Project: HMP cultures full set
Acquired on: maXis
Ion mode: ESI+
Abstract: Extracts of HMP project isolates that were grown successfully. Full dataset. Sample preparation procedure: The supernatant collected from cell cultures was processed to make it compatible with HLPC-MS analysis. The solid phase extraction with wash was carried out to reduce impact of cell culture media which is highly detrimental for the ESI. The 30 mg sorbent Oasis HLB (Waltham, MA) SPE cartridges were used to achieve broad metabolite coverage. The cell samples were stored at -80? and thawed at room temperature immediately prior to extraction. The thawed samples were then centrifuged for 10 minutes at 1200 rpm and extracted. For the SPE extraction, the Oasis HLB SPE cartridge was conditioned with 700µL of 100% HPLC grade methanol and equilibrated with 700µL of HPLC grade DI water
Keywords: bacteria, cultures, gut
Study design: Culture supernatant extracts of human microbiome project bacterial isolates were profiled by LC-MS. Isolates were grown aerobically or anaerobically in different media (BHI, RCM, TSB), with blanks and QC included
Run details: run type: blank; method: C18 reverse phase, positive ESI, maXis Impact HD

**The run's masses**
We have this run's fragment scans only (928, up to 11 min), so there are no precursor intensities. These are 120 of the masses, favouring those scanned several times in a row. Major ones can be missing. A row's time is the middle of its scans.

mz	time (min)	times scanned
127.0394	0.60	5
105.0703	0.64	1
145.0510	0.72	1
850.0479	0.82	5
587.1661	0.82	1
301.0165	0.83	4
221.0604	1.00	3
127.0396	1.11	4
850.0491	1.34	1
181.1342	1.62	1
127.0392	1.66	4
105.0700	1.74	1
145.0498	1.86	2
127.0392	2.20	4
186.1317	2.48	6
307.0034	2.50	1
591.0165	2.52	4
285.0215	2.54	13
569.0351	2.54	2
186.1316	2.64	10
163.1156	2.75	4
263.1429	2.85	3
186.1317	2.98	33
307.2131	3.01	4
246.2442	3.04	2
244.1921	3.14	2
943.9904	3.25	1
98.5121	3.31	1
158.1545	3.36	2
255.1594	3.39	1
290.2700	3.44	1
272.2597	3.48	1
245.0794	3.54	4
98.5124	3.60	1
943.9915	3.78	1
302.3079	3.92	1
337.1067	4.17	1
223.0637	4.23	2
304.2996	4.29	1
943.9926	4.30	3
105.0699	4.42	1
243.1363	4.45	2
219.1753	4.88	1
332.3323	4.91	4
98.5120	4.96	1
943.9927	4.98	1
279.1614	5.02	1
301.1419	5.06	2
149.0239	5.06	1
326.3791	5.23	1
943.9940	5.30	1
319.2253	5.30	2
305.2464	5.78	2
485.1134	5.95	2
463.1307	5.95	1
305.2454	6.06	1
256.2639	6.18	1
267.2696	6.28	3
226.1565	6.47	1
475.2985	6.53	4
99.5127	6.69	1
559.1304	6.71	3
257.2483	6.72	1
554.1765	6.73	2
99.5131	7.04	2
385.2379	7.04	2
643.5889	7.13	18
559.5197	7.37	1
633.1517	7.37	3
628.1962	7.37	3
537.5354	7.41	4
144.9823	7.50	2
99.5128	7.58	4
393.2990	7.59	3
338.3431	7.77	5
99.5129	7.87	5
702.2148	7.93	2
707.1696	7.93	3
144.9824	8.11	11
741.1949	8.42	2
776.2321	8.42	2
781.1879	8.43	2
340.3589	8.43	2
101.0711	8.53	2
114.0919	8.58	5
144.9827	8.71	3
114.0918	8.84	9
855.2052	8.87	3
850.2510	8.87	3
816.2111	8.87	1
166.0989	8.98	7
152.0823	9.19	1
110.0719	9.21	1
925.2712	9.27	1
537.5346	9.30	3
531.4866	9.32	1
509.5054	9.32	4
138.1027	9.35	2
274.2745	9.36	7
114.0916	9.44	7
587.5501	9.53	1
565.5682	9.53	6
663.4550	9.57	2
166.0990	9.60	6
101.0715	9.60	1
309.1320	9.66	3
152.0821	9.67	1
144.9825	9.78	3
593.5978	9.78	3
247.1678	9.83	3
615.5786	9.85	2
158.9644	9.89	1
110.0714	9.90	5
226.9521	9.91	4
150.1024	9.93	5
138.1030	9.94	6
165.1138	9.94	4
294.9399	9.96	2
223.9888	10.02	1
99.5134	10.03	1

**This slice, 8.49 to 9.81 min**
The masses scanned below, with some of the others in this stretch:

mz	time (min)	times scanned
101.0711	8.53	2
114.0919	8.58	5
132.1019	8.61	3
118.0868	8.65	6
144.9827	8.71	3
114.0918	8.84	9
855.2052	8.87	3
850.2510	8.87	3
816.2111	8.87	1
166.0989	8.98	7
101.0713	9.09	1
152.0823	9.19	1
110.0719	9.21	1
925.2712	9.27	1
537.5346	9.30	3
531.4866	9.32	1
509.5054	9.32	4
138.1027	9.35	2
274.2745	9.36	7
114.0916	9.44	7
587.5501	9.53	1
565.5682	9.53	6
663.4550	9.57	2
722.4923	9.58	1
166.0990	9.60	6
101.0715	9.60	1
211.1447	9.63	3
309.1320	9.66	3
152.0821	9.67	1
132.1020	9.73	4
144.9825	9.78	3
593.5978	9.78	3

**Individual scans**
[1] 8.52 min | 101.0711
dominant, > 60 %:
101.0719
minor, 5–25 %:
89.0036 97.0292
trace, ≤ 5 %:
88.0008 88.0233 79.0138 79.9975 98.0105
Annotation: Likely formula C4H8N2O ([M+H]+, ion C4H9N2O+).

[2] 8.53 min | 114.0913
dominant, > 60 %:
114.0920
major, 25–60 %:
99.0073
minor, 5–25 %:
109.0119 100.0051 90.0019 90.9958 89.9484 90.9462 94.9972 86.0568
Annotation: Tentative composition C6H12NO+.

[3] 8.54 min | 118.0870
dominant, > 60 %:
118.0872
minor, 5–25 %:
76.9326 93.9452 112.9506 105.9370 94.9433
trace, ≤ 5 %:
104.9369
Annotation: Tentative composition C5H12NO2+. This scan alone may not settle the call.

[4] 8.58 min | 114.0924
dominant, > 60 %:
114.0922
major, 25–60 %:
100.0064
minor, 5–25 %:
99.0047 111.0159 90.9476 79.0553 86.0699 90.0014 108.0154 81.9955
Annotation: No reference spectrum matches. Formula: undetermined. Mass differences fit H2O + NH3 to 79.0553.

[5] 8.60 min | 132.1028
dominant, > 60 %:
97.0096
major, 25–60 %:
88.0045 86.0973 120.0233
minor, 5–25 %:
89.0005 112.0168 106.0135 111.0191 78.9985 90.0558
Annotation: The ion is C6H14NO2+. Some main peaks are unassigned, so the spectrum may be mixed.

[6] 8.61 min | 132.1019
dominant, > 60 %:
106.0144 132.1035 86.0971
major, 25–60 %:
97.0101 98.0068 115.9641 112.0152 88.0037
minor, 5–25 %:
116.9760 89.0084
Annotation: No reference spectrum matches. Formula: undetermined. Mass differences fit CH2O2 to 86.0971. By mass alone: 86.0971 C5H12N+.

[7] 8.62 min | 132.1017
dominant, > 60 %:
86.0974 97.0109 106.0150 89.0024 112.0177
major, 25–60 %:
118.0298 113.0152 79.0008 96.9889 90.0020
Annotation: Likely formula C6H13NO2 ([M+H]+, ion C6H14NO2+). Some main peaks are unassigned, so the spectrum may be mixed.

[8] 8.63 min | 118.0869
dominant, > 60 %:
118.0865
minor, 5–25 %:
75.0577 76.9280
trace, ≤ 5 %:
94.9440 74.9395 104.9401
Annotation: Tentative composition C5H12NO2+. This scan alone may not settle the call.

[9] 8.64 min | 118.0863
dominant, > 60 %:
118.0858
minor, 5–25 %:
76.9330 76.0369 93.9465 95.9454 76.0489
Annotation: Tentative composition C5H12NO2+.

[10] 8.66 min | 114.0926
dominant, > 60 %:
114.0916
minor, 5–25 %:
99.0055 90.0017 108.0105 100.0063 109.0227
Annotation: Tentative composition C6H12NO+.

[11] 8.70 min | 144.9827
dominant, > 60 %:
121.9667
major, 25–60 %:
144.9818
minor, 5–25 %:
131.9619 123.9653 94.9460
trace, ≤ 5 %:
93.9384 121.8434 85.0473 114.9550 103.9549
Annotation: Likely inorganic or metal-containing ion.

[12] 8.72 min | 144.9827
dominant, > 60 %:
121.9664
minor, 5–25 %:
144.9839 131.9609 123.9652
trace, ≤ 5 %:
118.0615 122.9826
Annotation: Likely inorganic or metal-containing ion.

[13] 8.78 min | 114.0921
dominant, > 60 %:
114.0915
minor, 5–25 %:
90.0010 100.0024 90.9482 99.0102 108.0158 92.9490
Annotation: Tentative composition C6H12NO+. This scan alone may not settle the call.

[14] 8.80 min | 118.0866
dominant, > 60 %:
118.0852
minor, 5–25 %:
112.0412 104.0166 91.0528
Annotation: Tentative composition C5H12NO2+. This scan alone may not settle the call.

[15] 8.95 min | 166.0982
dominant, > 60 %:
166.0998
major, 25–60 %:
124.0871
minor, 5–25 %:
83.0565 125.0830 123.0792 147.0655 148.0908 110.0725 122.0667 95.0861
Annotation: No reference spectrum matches. Formula: undetermined. Mass differences fit C2H2O to 124.0871. By mass alone: 95.0861 C7H11+.

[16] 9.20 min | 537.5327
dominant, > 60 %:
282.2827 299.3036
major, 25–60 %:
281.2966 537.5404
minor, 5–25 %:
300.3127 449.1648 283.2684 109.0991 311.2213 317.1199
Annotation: Tentative composition C34H69N2O2+.

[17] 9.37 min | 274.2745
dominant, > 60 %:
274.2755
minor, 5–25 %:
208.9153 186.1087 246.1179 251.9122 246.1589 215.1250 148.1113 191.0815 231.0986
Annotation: Tentative composition C16H36NO2+. This scan alone may not settle the call.

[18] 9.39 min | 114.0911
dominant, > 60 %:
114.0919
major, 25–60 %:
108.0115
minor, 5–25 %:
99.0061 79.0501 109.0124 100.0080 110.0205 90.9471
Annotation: The ion is C6H12NO+.

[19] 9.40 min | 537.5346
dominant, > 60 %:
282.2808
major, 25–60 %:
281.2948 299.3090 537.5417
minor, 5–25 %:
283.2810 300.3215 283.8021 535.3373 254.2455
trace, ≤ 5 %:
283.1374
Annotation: Likely formula C34H68N2O2 ([M+H]+, ion C34H69N2O2+).

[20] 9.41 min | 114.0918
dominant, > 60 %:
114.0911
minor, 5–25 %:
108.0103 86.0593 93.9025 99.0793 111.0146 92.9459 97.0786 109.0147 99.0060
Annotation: Tentative composition C6H12NO+. This scan alone may not settle the call.

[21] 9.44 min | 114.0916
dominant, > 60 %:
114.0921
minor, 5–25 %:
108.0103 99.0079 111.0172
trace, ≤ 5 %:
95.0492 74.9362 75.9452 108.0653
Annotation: Tentative composition C6H12NO+.

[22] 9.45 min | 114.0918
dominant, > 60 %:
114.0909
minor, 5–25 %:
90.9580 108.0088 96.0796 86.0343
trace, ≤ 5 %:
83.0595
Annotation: Likely formula C6H11NO ([M+H]+, ion C6H12NO+).

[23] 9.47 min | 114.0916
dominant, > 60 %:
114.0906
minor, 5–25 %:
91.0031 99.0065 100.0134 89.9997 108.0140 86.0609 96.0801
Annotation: Tentative composition C6H12NO+.

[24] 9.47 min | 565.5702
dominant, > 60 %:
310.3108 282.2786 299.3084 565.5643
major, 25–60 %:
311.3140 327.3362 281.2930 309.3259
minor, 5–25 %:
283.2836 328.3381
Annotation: Tentatively N-[2-(hexadecanoylamino)ethyl]octadecanamide, CCCCCCCCCCCCCCCCCC(=O)NCCNC(=O)CCCCCCCCCCCCCCC or a related isomer (C36H72N2O2, [M+H]+). This scan alone may not settle the call.
Annotated peaks:
  565.5643 C36H73N2O2+ (precursor)
  327.3362 C20H43N2O+
  310.3108 C20H40NO+
  309.3259 C20H41N2+
  282.2786 C18H36NO+
  281.2930 C18H37N2+

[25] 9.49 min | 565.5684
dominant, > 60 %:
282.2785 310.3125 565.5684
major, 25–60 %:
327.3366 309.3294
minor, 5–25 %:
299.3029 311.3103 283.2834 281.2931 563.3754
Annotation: [M+H]+ of C36H72N2O2; probably N-[2-(hexadecanoylamino)ethyl]octadecanamide, CCCCCCCCCCCCCCCCCC(=O)NCCNC(=O)CCCCCCCCCCCCCCC or a near isomer. Likely class: Fatty Acyls. This scan alone may not settle the call.
Annotated peaks:
  565.5684 C36H73N2O2+ (precursor)
  327.3366 C20H43N2O+
  299.3029 C18H39N2O+
  282.2785 C18H36NO+
  281.2931 C18H37N2+

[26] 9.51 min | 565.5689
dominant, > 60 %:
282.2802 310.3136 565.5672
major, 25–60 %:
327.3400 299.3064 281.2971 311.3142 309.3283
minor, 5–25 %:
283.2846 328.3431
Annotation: The ion is C36H73N2O2+. This scan alone may not settle the call.

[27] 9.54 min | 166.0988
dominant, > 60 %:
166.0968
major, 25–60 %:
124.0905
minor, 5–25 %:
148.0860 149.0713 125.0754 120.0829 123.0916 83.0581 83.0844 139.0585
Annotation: Tentative composition C8H12N3O+. This scan alone may not settle the call.

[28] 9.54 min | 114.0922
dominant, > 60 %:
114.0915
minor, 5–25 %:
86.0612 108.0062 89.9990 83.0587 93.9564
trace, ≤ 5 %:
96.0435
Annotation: Tentative composition C6H12NO+. This scan alone may not settle the call.

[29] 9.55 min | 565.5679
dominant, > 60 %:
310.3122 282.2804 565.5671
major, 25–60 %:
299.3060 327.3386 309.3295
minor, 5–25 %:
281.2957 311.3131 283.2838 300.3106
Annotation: The ion is C36H73N2O2+. Likely class: Fatty Acyls.
Annotated peaks:
  565.5671 C36H73N2O2+ (precursor)
  327.3386 C20H43N2O+
  299.3060 C18H39N2O+
  282.2804 C18H36NO+
  281.2957 C18H37N2+

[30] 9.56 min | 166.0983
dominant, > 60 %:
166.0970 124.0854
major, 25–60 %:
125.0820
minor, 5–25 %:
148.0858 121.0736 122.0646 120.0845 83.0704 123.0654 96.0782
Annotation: Likely formula C8H11N3O ([M+H]+, ion C8H12N3O+). This scan alone may not settle the call.
Annotated peaks:
  166.0970 C8H12N3O+ (precursor)
  148.0858 C8H10N3+ (H2O lost)
  124.0854 C6H10N3+ (C2H2O lost)
Chance of each structure for C8H11N3O [M+H]+:
  N-(4,6-dimethylpyrimidin-2-yl)acetamide, CC(=O)Nc1nc(C)cc(C)n1, p=15%
  none of these, p=85%

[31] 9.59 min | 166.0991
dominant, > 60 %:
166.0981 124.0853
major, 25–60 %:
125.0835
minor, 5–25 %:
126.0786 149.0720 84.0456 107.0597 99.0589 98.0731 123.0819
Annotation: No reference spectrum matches. Formula: undetermined. Mass differences fit NH3 to 149.0720.

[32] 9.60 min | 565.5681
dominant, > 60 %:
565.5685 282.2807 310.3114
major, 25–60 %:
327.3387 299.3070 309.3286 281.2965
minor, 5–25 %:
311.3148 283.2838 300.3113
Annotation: The ion is C36H73N2O2+. This scan alone may not settle the call.

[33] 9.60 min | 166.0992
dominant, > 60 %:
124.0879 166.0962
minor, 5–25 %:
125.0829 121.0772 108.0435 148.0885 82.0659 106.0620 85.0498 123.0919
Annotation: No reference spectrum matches. Formula: undetermined. Mass differences fit H2O to 148.0885, C2H2O to 124.0879, CH3NO to 121.0772. By mass alone: 123.0919 C7H11N2+, 82.0659 C5H8N+.

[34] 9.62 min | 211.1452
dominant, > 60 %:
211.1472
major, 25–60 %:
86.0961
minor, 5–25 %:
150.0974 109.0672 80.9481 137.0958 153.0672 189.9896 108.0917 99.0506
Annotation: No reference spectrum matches. Formula: undetermined. By mass alone: 86.0961 C5H12N+.

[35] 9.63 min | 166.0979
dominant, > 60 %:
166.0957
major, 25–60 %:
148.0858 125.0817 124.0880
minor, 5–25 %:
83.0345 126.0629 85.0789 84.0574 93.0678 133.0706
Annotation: The ion is C8H12N3O+. This scan alone may not settle the call.

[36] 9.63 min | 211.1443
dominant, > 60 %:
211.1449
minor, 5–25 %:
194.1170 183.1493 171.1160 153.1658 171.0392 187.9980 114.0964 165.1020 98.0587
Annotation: Likely formula C11H18N2O2 ([M+H]+, ion C11H19N2O2+).

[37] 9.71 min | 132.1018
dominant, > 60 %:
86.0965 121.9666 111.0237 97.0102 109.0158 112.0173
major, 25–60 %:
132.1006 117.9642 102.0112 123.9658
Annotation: Likely formula C6H13NO2 ([M+H]+, ion C6H14NO2+). Some main peaks are unassigned, so the spectrum may be mixed.

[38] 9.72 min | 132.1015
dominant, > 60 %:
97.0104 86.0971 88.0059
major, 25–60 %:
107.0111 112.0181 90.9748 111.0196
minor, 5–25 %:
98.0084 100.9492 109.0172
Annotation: Likely formula C6H13NO2 ([M+H]+, ion C6H14NO2+). Some main peaks are unassigned, so the spectrum may be mixed.

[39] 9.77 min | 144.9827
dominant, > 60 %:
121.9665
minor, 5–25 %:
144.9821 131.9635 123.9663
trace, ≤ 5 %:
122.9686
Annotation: Likely inorganic or metal-containing ion.

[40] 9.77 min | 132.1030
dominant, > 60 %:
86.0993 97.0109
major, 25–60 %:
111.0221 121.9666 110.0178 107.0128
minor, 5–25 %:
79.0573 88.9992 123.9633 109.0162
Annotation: The ion is C6H14NO2+. This scan alone may not settle the call. Some main peaks are unassigned, so the spectrum may be mixed.

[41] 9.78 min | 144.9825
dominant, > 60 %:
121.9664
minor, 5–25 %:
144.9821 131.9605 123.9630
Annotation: Likely inorganic or metal-containing ion.

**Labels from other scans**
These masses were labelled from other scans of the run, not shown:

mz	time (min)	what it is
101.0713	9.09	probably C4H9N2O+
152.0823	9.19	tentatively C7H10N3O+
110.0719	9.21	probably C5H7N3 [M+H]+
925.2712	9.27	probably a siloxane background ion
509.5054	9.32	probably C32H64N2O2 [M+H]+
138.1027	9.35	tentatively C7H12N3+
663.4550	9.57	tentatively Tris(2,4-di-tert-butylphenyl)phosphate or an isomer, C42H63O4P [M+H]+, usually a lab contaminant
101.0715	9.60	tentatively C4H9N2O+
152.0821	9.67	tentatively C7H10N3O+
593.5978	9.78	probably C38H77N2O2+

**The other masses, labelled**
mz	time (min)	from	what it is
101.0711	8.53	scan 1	probably C4H8N2O [M+H]+
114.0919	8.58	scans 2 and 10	tentatively C6H12NO+
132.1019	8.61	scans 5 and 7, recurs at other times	probably C6H13NO2 [M+H]+ (the spectrum may be mixed) (perhaps background, or a peak's tail)
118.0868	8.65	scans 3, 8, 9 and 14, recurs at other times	tentatively C5H12NO2+ (perhaps background, or a peak's tail)
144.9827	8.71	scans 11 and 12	probably an inorganic or metal-containing ion
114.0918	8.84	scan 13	tentatively C6H12NO+
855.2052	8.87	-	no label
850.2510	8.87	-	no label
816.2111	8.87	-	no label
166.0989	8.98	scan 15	no label
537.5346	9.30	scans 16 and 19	probably C34H68N2O2 [M+H]+
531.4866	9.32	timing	probably [M+Na]+ of the molecule that gives 509.5054 (C32H64N2O2)
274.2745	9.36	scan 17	tentatively C16H36NO2+
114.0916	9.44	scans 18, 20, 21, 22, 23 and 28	probably C6H11NO [M+H]+
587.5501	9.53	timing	probably [M+Na]+ of the molecule that gives 565.5682 (likely N-[2-(hexadecanoylamino)ethyl]octadecanamide or an isomer), usually a lab contaminant
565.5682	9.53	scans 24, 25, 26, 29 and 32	likely N-[2-(hexadecanoylamino)ethyl]octadecanamide or an isomer, C36H72N2O2 [M+H]+, usually a lab contaminant
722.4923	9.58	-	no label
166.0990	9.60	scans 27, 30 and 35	probably C8H11N3O [M+H]+
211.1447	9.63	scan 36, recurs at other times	probably C11H18N2O2 [M+H]+ (perhaps background, or a peak's tail)
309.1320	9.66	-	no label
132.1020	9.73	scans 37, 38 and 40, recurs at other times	probably C6H13NO2 [M+H]+ (the spectrum may be mixed) (perhaps background, or a peak's tail)
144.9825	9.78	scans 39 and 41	probably an inorganic or metal-containing ion

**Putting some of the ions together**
- At 9.32 min, 2 masses probably come from one molecule, C32H64N2O2: 509.5054 [M+H]+ and 531.4866 [M+Na]+.
- At 9.53 min, 2 masses probably come from one molecule, likely N-[2-(hexadecanoylamino)ethyl]octadecanamide or an isomer (C36H72N2O2), usually a lab contaminant: 565.5682 [M+H]+ and 587.5501 [M+Na]+.